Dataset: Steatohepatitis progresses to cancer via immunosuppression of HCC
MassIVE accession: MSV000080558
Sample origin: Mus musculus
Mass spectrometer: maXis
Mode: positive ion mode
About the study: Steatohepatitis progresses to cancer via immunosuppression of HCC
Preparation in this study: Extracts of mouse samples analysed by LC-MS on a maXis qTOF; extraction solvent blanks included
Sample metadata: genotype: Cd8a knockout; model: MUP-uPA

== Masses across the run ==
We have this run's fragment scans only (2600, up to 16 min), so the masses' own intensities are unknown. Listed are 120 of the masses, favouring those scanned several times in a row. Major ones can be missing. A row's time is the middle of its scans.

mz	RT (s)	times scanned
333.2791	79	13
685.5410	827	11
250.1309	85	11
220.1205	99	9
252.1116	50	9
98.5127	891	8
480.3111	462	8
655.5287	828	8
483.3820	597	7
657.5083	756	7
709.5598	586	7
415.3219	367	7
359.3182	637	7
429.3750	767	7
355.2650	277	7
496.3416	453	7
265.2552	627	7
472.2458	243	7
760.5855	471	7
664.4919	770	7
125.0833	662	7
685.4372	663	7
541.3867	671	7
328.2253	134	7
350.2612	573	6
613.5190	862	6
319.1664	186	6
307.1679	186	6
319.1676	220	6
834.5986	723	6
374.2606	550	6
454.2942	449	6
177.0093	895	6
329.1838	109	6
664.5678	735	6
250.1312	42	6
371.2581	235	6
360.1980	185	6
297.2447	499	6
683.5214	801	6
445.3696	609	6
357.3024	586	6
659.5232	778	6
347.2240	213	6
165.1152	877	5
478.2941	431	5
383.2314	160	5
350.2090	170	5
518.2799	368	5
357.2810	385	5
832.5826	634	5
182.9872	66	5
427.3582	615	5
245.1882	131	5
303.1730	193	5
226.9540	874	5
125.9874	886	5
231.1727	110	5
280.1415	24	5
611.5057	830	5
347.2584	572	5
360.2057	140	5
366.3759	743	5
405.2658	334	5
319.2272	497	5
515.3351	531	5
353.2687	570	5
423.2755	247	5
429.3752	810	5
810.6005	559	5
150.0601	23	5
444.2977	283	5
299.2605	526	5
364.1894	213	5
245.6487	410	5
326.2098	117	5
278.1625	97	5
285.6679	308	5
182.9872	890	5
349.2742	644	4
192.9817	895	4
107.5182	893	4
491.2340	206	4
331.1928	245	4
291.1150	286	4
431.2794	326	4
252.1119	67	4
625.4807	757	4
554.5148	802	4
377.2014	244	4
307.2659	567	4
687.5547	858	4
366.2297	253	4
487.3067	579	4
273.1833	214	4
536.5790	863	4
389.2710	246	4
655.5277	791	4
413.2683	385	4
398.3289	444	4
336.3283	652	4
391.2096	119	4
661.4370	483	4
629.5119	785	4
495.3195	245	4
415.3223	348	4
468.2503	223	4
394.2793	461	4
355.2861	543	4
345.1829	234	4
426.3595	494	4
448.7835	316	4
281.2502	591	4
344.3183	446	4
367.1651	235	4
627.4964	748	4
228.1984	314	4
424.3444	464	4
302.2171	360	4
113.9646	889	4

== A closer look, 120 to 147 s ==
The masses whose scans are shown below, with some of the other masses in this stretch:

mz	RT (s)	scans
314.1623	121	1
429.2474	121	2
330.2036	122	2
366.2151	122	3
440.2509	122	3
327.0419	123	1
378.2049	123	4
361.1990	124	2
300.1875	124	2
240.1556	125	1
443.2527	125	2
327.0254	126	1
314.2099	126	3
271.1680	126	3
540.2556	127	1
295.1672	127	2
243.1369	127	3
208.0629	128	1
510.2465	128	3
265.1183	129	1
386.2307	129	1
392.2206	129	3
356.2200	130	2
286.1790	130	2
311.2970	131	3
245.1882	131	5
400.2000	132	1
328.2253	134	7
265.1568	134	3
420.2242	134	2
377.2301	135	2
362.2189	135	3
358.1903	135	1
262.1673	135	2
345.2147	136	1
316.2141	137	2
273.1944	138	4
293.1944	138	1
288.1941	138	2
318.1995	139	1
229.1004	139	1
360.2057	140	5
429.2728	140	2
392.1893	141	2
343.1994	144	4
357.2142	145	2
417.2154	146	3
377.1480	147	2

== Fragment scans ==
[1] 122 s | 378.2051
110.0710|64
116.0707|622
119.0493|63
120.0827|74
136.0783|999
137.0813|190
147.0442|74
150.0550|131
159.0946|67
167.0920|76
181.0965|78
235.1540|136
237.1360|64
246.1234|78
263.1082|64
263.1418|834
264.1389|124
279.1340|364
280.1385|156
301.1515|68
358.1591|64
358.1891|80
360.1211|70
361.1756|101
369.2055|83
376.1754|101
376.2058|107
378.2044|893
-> Ion C19H28N3O5+, likely [M+H]+ of C19H27N3O5; structure open. A better scan would help confirm this.
Candidates for C19H27N3O5 [M+H]+, with the chance of each:
- Val-Tyr-Pro, CC(C)C(N)C(=O)NC(Cc1ccc(O)cc1)C(=O)N1CCCC1C(=O)O (12%)
- Tyr-Val-Pro, CC(C)C(NC(=O)C(N)Cc1ccc(O)cc1)C(=O)N1CCCC1C(=O)O (4%)
- something else (84%)
Peak assignments:
- m/z 110.0710 C5H8N3+
- m/z 116.0707 C5H10NO2+
- m/z 119.0493 C8H7O+
- m/z 147.0442 C9H7O2+
- m/z 150.0550 C8H8NO2+
- m/z 167.0920 C6H15O5+
- m/z 181.0965 C9H13N2O2+
- m/z 235.1540 C11H23O5+
- m/z 246.1234 C13H16N3O2+
- m/z 263.1082 C18H15O2+
- m/z 264.1389 C18H18NO+
- m/z 279.1340 C14H19N2O4+
- m/z 301.1515 C17H21N2O3+
- m/z 361.1756 C19H25N2O5+
- m/z 378.2044 C19H28N3O5+ precursor

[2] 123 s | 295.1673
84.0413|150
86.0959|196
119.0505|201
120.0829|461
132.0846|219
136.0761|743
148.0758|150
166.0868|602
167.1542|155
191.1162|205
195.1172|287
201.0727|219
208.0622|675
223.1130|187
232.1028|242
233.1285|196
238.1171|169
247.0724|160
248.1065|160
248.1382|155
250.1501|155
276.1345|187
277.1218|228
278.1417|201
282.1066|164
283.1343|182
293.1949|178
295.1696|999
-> Losses from the precursor: NH3 to 278.1417. Formula candidates: C15H23N2O4+, score 0.57. Top candidate: [M+H]+ of C15H22N2O4. Assuming C15H23N2O4+: fragments: 278.1417 C15H20NO4+, 233.1285 C13H17N2O2+, 208.0622 C10H10NO4+, 191.1162 C11H15N2O+, 167.1542 C10H19N2+, 166.0868 C9H12NO2+, 148.0758 C9H10NO+, 136.0761 C8H10NO+, 119.0505 C8H7O+, 86.0959 C5H12N+. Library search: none.

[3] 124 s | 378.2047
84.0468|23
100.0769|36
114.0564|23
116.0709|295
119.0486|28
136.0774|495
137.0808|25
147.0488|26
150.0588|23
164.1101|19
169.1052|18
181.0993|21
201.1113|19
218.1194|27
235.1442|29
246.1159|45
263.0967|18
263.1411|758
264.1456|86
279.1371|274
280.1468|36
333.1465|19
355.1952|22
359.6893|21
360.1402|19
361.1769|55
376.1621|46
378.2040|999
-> Tentatively Val-Tyr-Pro, CC(C)C(N)C(=O)NC(Cc1ccc(O)cc1)C(=O)N1CCCC1C(=O)O or a related isomer (C19H27N3O5, [M+H]+).
Candidates for C19H27N3O5 [M+H]+, with the chance of each:
- Val-Tyr-Pro, CC(C)C(N)C(=O)NC(Cc1ccc(O)cc1)C(=O)N1CCCC1C(=O)O (13%)
- NCCCCC(=O)NC(Cc1ccc(O)cc1)C(=O)N1CCCC1C(=O)O (in silico) (11%)
- Tyr-Val-Pro, CC(C)C(NC(=O)C(N)Cc1ccc(O)cc1)C(=O)N1CCCC1C(=O)O (7%)
- something else (69%)
Peak assignments:
- m/z 100.0769 C5H10NO+
- m/z 116.0709 C5H10NO2+
- m/z 136.0774 C8H10NO+
- m/z 280.1468 C17H18N3O+
- m/z 361.1769 C19H25N2O5+
- m/z 378.2040 C19H28N3O5+ precursor

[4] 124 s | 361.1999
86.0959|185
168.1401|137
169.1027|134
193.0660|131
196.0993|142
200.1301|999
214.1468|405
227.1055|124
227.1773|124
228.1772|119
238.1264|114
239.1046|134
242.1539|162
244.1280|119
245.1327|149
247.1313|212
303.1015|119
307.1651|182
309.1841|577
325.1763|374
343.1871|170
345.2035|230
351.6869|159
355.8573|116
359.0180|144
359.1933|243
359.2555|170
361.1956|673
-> Best ion formula, uncertain: C16H29N2O7+. A better scan would help confirm this.
Peak assignments:
- m/z 86.0959 C5H12N+
- m/z 168.1401 C10H18NO+
- m/z 169.1027 C13H13+
- m/z 193.0660 C14H9O+
- m/z 227.1055 C15H15O2+
- m/z 227.1773 C12H23N2O2+
- m/z 238.1264 C9H20NO6+
- m/z 307.1651 C16H23N2O4+
- m/z 325.1763 C16H25N2O5+
- m/z 343.1871 C16H27N2O6+
- m/z 361.1956 C16H29N2O7+ precursor

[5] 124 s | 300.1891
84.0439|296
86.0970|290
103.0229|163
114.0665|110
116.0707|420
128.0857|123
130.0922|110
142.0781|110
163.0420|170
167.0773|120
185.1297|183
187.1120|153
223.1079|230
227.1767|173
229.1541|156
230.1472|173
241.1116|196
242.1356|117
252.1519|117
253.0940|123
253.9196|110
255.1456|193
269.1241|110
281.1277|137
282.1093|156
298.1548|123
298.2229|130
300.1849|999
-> By mass alone: 116.0707 C5H10NO2+, 86.0970 C5H12N+. Possible markers: 86.0970 (leucine or isoleucine immonium). No confident formula. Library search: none.

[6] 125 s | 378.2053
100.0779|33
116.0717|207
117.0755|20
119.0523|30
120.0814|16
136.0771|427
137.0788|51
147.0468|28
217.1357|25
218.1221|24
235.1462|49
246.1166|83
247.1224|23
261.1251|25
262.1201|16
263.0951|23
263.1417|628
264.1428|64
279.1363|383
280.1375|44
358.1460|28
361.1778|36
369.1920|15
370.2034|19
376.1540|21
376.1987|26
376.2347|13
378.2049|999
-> Tentatively Val-Tyr-Pro, CC(C)C(N)C(=O)NC(Cc1ccc(O)cc1)C(=O)N1CCCC1C(=O)O or a related isomer (C19H27N3O5, [M+H]+).
Candidates for C19H27N3O5 [M+H]+, with the chance of each:
- Val-Tyr-Pro, CC(C)C(N)C(=O)NC(Cc1ccc(O)cc1)C(=O)N1CCCC1C(=O)O (13%)
- NCCCCC(=O)NC(Cc1ccc(O)cc1)C(=O)N1CCCC1C(=O)O (in silico) (11%)
- Tyr-Val-Pro, CC(C)C(NC(=O)C(N)Cc1ccc(O)cc1)C(=O)N1CCCC1C(=O)O (7%)
- something else (69%)
Peak assignments:
- m/z 116.0717 C5H10NO2+
- m/z 136.0771 C8H10NO+
- m/z 261.1251 C14H17N2O3+
- m/z 361.1778 C19H25N2O5+
- m/z 378.2049 C19H28N3O5+ precursor

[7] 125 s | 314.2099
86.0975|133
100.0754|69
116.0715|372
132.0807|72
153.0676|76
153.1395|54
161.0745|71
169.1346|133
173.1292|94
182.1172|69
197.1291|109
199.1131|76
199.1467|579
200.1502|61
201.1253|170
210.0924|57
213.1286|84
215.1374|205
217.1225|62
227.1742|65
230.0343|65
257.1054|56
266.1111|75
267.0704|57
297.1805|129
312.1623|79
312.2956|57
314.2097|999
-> Best ion formula, uncertain: C15H28N3O4+. A better scan would help confirm this.
Peak assignments:
- m/z 86.0975 C5H12N+
- m/z 100.0754 C5H10NO+
- m/z 116.0715 C5H10NO2+
- m/z 132.0807 C9H10N+
- m/z 153.0676 C7H9N2O2+
- m/z 153.1395 C9H17N2+
- m/z 169.1346 C9H17N2O+
- m/z 173.1292 C8H17N2O2+
- m/z 182.1172 C10H16NO2+
- m/z 197.1291 C10H17N2O2+
- m/z 199.1131 C14H15O+
- m/z 215.1374 C10H19N2O3+
- m/z 217.1225 C14H17O2+
- m/z 227.1742 C12H23N2O2+
- m/z 297.1805 C15H25N2O4+
- m/z 314.2097 C15H28N3O4+ precursor

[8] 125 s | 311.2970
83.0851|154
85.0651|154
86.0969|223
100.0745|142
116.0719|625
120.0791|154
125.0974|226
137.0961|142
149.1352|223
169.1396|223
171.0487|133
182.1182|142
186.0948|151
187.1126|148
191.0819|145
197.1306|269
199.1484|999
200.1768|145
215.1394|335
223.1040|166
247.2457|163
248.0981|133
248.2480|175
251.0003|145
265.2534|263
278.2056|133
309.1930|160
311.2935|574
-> Losses from the precursor: C2H6O to 265.2534. By mass alone: 86.0969 C5H12N+, 83.0851 C6H11+. Possible markers: 86.0969 (leucine or isoleucine immonium). No confident formula. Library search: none.

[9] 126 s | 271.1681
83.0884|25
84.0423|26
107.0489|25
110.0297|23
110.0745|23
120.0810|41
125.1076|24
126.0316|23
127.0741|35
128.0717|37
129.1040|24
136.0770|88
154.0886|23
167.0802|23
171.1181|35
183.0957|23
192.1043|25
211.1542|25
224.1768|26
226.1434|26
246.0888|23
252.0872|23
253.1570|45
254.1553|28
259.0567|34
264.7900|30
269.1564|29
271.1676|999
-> Losses from the precursor: H2O to 253.1570, CH3NO to 226.1434, C6H10O4 to 125.1076. Formula candidates: C13H23N2O4+, score 0.14. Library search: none.

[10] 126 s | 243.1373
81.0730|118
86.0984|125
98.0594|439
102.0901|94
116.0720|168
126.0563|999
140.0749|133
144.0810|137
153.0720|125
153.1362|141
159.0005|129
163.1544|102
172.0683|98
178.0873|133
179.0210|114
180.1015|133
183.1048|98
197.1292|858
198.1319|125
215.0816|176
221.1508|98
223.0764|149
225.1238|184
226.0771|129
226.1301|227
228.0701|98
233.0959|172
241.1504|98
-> Ion C11H19N2O4+, likely [M+H]+ of C11H18N2O4; structure open. A better scan would help confirm this.
Candidates for C11H18N2O4 [M+H]+, with the chance of each:
- Pyroglutamylleucine, CC(C)CC(NC(=O)C1CCC(=O)N1)C(=O)O (25%)
- something else (75%)
Peak assignments:
- m/z 98.0594 C5H8NO+
- m/z 102.0901 C5H12NO+
- m/z 116.0720 C5H10NO2+
- m/z 126.0563 C6H8NO2+
- m/z 144.0810 C10H10N+
- m/z 178.0873 C10H12NO2+
- m/z 180.1015 C10H14NO2+
- m/z 197.1292 C10H17N2O2+
- m/z 225.1238 C11H17N2O3+

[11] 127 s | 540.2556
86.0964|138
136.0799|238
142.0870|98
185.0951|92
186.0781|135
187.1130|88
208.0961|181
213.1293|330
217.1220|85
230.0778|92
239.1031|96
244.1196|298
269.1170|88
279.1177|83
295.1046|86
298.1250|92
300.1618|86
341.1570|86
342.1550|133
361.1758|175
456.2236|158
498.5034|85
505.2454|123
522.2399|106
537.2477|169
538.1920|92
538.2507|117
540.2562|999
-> Best ion formula, uncertain: C26H34N7O6+. Another ion of the same compound would help confirm this.
Peak assignments:
- m/z 86.0964 C5H12N+
- m/z 142.0870 C7H12NO2+
- m/z 185.0951 C13H13O+
- m/z 186.0781 C9H8N5+
- m/z 187.1130 C13H15O+
- m/z 456.2236 C23H30N5O5+
- m/z 522.2399 C26H32N7O5+
- m/z 540.2562 C26H34N7O6+ precursor

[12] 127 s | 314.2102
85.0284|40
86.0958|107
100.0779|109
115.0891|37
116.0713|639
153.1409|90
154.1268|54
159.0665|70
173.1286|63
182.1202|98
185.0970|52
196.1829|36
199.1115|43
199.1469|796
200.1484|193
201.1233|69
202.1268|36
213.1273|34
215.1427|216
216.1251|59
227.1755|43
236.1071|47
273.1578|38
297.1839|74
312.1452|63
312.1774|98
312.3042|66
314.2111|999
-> Best ion formula, uncertain: C15H28N3O4+. A better scan would help confirm this.

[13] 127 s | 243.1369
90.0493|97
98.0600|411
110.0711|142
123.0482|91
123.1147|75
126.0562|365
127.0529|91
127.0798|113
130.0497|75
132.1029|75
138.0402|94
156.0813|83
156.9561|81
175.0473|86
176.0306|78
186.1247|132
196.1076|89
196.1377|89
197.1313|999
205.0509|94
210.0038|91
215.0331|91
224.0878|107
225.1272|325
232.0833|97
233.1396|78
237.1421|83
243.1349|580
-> Ion formula C11H19N2O4+; adduct and structure open. A better scan would help confirm this.

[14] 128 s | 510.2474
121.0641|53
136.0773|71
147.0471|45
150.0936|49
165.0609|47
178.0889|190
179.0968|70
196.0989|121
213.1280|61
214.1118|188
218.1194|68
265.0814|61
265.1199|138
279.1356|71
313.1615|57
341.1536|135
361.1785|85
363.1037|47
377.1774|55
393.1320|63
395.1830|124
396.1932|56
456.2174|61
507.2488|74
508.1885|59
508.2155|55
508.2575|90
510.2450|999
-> Losses from the precursor: 3 H2O to 456.2174. No confident formula. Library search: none.

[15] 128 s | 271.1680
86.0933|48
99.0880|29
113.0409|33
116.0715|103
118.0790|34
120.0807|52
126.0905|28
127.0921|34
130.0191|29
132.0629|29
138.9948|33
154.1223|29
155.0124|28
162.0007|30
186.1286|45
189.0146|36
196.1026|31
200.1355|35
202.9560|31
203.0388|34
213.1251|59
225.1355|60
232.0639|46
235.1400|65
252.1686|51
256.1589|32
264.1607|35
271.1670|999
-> By mass alone: 116.0715 C5H10NO2+. No confident formula. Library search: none.

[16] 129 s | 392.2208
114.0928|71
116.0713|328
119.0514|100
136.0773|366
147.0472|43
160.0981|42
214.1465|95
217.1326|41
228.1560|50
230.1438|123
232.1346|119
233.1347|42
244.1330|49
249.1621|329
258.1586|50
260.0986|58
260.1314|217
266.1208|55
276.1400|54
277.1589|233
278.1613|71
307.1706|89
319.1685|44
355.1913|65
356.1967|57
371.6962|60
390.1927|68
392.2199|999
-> Best ion formula, uncertain: C20H30N3O5+. A better scan would help confirm this.
Candidates for C20H29N3O5 [M+H]+, with the chance of each:
- Leu-Tyr-Pro, CC(C)CC(N)C(=O)NC(Cc1ccc(O)cc1)C(=O)N1CCCC1C(=O)O (11%)
- Tyr-Leu-Pro, CC(C)CC(NC(=O)C(N)Cc1ccc(O)cc1)C(=O)N1CCCC1C(=O)O (10%)
- Tyr-Ile-Pro, CCC(C)C(NC(=O)C(N)Cc1ccc(O)cc1)C(=O)N1CCCC1C(=O)O (9%)
- Ile-Tyr-Pro, CCC(C)C(N)C(=O)NC(Cc1ccc(O)cc1)C(=O)N1CCCC1C(=O)O (7%)
- something else (63%)
Peak assignments:
- m/z 114.0928 C6H12NO+
- m/z 116.0713 C5H10NO2+
- m/z 136.0773 C8H10NO+
- m/z 160.0981 C7H14NO3+
- m/z 217.1326 C13H17N2O+
- m/z 232.1346 C14H18NO2+
- m/z 233.1347 C18H17+
- m/z 244.1330 C15H18NO2+
- m/z 258.1586 C15H20N3O+
- m/z 276.1400 C19H18NO+
- m/z 356.1967 C20H26N3O3+
- m/z 392.2199 C20H30N3O5+ precursor

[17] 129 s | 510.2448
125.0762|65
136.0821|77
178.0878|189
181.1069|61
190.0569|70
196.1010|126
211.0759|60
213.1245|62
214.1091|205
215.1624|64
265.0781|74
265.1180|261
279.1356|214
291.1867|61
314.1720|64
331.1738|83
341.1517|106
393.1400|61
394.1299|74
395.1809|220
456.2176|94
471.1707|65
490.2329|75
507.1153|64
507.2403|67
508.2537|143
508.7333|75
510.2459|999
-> Losses from the precursor: HF to 490.2329. No confident formula. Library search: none.

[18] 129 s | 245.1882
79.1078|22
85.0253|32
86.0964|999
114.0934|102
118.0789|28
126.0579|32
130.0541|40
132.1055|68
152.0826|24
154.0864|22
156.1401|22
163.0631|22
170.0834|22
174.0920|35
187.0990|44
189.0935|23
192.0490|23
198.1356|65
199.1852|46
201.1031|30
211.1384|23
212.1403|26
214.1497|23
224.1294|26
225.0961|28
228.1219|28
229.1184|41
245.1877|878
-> Ion C12H25N2O3+, likely [M+H]+ of C12H24N2O3; structure open. Class: Carboxylic acids and derivatives.
Candidates for C12H24N2O3 [M+H]+, with the chance of each:
- Leucylleucine, CC(C)CC(N)C(=O)NC(CC(C)C)C(=O)O (17%)
- H-Leu-Ile-OH, CCC(C)C(NC(=O)C(N)CC(C)C)C(=O)O (6%)
- H-Ile-Leu-OH, CCC(C)C(N)C(=O)NC(CC(C)C)C(=O)O (3%)
- something else (74%)
Peak assignments:
- m/z 86.0964 C5H12N+
- m/z 245.1877 C12H25N2O3+ precursor

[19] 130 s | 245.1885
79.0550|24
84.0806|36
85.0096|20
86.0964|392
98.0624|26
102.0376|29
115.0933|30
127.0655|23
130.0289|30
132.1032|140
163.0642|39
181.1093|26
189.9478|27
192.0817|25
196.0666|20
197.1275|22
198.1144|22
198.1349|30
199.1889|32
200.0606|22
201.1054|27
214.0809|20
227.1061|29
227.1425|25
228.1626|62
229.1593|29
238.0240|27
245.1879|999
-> Best ion formula, uncertain: C12H25N2O3+.
Candidates for C12H24N2O3 [M+H]+, with the chance of each:
- Leucylleucine, CC(C)CC(N)C(=O)NC(CC(C)C)C(=O)O (7%)
- H-Leu-Ile-OH, CCC(C)C(NC(=O)C(N)CC(C)C)C(=O)O (3%)
- something else (90%)
Peak assignments:
- m/z 79.0550 C6H7+
- m/z 84.0806 C5H10N+
- m/z 86.0964 C5H12N+
- m/z 132.1032 C6H14NO2+
- m/z 197.1275 C10H17N2O2+
- m/z 245.1879 C12H25N2O3+ precursor

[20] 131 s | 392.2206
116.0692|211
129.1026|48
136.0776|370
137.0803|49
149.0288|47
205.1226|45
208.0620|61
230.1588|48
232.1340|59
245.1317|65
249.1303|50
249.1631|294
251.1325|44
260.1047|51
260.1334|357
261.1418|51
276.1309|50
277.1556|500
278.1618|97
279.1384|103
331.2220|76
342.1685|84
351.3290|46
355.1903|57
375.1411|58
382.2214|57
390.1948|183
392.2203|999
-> Best ion formula, uncertain: C20H30N3O5+. A better scan would help confirm this.
Candidates for C20H29N3O5 [M+H]+, with the chance of each:
- Leu-Tyr-Pro, CC(C)CC(N)C(=O)NC(Cc1ccc(O)cc1)C(=O)N1CCCC1C(=O)O (11%)
- Tyr-Leu-Pro, CC(C)CC(NC(=O)C(N)Cc1ccc(O)cc1)C(=O)N1CCCC1C(=O)O (9%)
- Tyr-Ile-Pro, CCC(C)C(NC(=O)C(N)Cc1ccc(O)cc1)C(=O)N1CCCC1C(=O)O (8%)
- Ile-Tyr-Pro, CCC(C)C(N)C(=O)NC(Cc1ccc(O)cc1)C(=O)N1CCCC1C(=O)O (7%)
- something else (65%)
Peak assignments:
- m/z 116.0692 C5H10NO2+
- m/z 129.1026 C6H13N2O+
- m/z 205.1226 C13H17O2+
- m/z 208.0620 C10H10NO4+
- m/z 232.1340 C14H18NO2+
- m/z 245.1317 C19H17+
- m/z 249.1631 C19H21+
- m/z 261.1418 C11H21N2O5+
- m/z 276.1309 C14H18N3O3+
- m/z 277.1556 C15H21N2O3+
- m/z 279.1384 C19H19O2+
- m/z 392.2203 C20H30N3O5+ precursor

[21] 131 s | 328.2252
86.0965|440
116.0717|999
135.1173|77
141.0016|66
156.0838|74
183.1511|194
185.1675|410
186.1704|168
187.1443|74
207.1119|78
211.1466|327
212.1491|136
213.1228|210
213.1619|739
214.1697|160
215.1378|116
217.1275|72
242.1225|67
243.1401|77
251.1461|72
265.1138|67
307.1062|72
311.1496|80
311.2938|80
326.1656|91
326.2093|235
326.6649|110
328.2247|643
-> Ion C16H30N3O4+, likely [M+H]+ of C16H29N3O4; structure open.
Candidates for C16H29N3O4 [M+H]+, with the chance of each:
- Ile-Val-Pro, CCC(C)C(N)C(=O)NC(C(=O)N1CCCC1C(=O)O)C(C)C (14%)
- Leu-Val-Pro, CC(C)CC(N)C(=O)NC(C(=O)N1CCCC1C(=O)O)C(C)C (14%)
- Val-Ile-Pro, CCC(C)C(NC(=O)C(N)C(C)C)C(=O)N1CCCC1C(=O)O (13%)
- Val-Leu-Pro, CC(C)CC(NC(=O)C(N)C(C)C)C(=O)N1CCCC1C(=O)O (11%)
- something else (48%)
Peak assignments:
- m/z 86.0965 C5H12N+
- m/z 116.0717 C5H10NO2+
- m/z 135.1173 C10H15+
- m/z 183.1511 C10H19N2O+
- m/z 187.1443 C9H19N2O2+
- m/z 213.1228 C10H17N2O3+
- m/z 213.1619 C11H21N2O2+
- m/z 215.1378 C10H19N2O3+
- m/z 328.2247 C16H30N3O4+ precursor

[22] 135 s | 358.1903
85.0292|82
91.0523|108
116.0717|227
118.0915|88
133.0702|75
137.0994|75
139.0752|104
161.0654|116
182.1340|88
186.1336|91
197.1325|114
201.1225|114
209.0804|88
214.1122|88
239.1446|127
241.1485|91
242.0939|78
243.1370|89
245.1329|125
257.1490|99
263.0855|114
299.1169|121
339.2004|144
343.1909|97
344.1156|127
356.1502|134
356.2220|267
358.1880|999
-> Losses from the precursor: C3H9N to 299.1169. By mass alone: 116.0717 C5H10NO2+, 85.0292 C4H5O2+. No confident formula. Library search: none.

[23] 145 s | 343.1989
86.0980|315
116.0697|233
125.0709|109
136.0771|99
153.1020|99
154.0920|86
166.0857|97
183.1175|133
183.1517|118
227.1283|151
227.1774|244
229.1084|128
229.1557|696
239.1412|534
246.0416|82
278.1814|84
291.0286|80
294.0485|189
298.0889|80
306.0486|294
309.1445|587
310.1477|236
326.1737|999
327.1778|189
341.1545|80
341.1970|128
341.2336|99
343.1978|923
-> Ion C15H27N4O5+, likely [M+H]+ of C15H26N4O5; structure open.
Peak assignments:
- m/z 86.0980 C5H12N+
- m/z 116.0697 C5H10NO2+
- m/z 125.0709 C6H9N2O+
- m/z 136.0771 C8H10NO+
- m/z 153.1020 C8H13N2O+
- m/z 166.0857 C9H12NO2+
- m/z 227.1774 C12H23N2O2+
- m/z 229.1557 C11H21N2O3+
- m/z 239.1412 C12H19N2O3+
- m/z 326.1737 C15H24N3O5+
- m/z 343.1978 C15H27N4O5+ precursor

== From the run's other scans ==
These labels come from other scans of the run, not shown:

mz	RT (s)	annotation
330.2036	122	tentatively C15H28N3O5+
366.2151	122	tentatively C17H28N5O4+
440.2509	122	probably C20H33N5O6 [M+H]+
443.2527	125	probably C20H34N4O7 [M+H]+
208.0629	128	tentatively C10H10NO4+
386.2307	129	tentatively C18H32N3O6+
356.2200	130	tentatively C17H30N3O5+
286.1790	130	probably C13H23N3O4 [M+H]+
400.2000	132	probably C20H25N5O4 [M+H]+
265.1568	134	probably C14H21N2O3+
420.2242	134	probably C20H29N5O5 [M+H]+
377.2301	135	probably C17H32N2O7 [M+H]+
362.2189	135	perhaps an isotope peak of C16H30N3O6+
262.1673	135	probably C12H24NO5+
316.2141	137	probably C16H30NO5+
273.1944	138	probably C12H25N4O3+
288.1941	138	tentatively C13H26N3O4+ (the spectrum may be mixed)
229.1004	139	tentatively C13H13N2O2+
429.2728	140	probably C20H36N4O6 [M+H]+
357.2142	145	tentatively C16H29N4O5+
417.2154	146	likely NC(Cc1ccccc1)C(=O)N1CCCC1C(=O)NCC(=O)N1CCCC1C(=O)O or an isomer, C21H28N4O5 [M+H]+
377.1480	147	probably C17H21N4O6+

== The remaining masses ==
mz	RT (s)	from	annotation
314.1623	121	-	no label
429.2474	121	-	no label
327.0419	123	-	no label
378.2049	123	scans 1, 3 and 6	tentatively Val-Tyr-Pro or an isomer, C19H27N3O5 [M+H]+
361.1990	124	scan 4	tentatively C16H29N2O7+
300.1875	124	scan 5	no label
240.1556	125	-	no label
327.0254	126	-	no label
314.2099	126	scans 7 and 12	tentatively C15H28N3O4+
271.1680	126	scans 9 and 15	no label
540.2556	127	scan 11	tentatively C26H34N7O6+
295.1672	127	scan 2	no label
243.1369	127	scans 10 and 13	probably C11H18N2O4 [M+H]+
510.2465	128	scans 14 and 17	no label
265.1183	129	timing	probably [M+Na]+ of the molecule that gives 243.1369 (C11H18N2O4)
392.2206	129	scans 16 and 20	tentatively C20H30N3O5+
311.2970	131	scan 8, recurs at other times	no label (perhaps background, or a peak's tail)
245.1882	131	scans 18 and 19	probably C12H24N2O3 [M+H]+
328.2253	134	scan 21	probably C16H29N3O4 [M+H]+
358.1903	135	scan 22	no label
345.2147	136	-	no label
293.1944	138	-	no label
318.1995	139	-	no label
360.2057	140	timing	probably [M+H-NH3]+ of the molecule that gives 377.2301 (C17H32N2O7)
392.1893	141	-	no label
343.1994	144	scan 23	probably C15H26N4O5 [M+H]+

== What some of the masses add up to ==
- At 127 s, 2 masses probably come from one molecule, C11H18N2O4: 243.1369 [M+H]+ and 265.1183 [M+Na]+.
- At 135 s, 2 masses probably come from one molecule, C17H32N2O7: 377.2301 [M+H]+ and 360.2057 [M+H-NH3]+.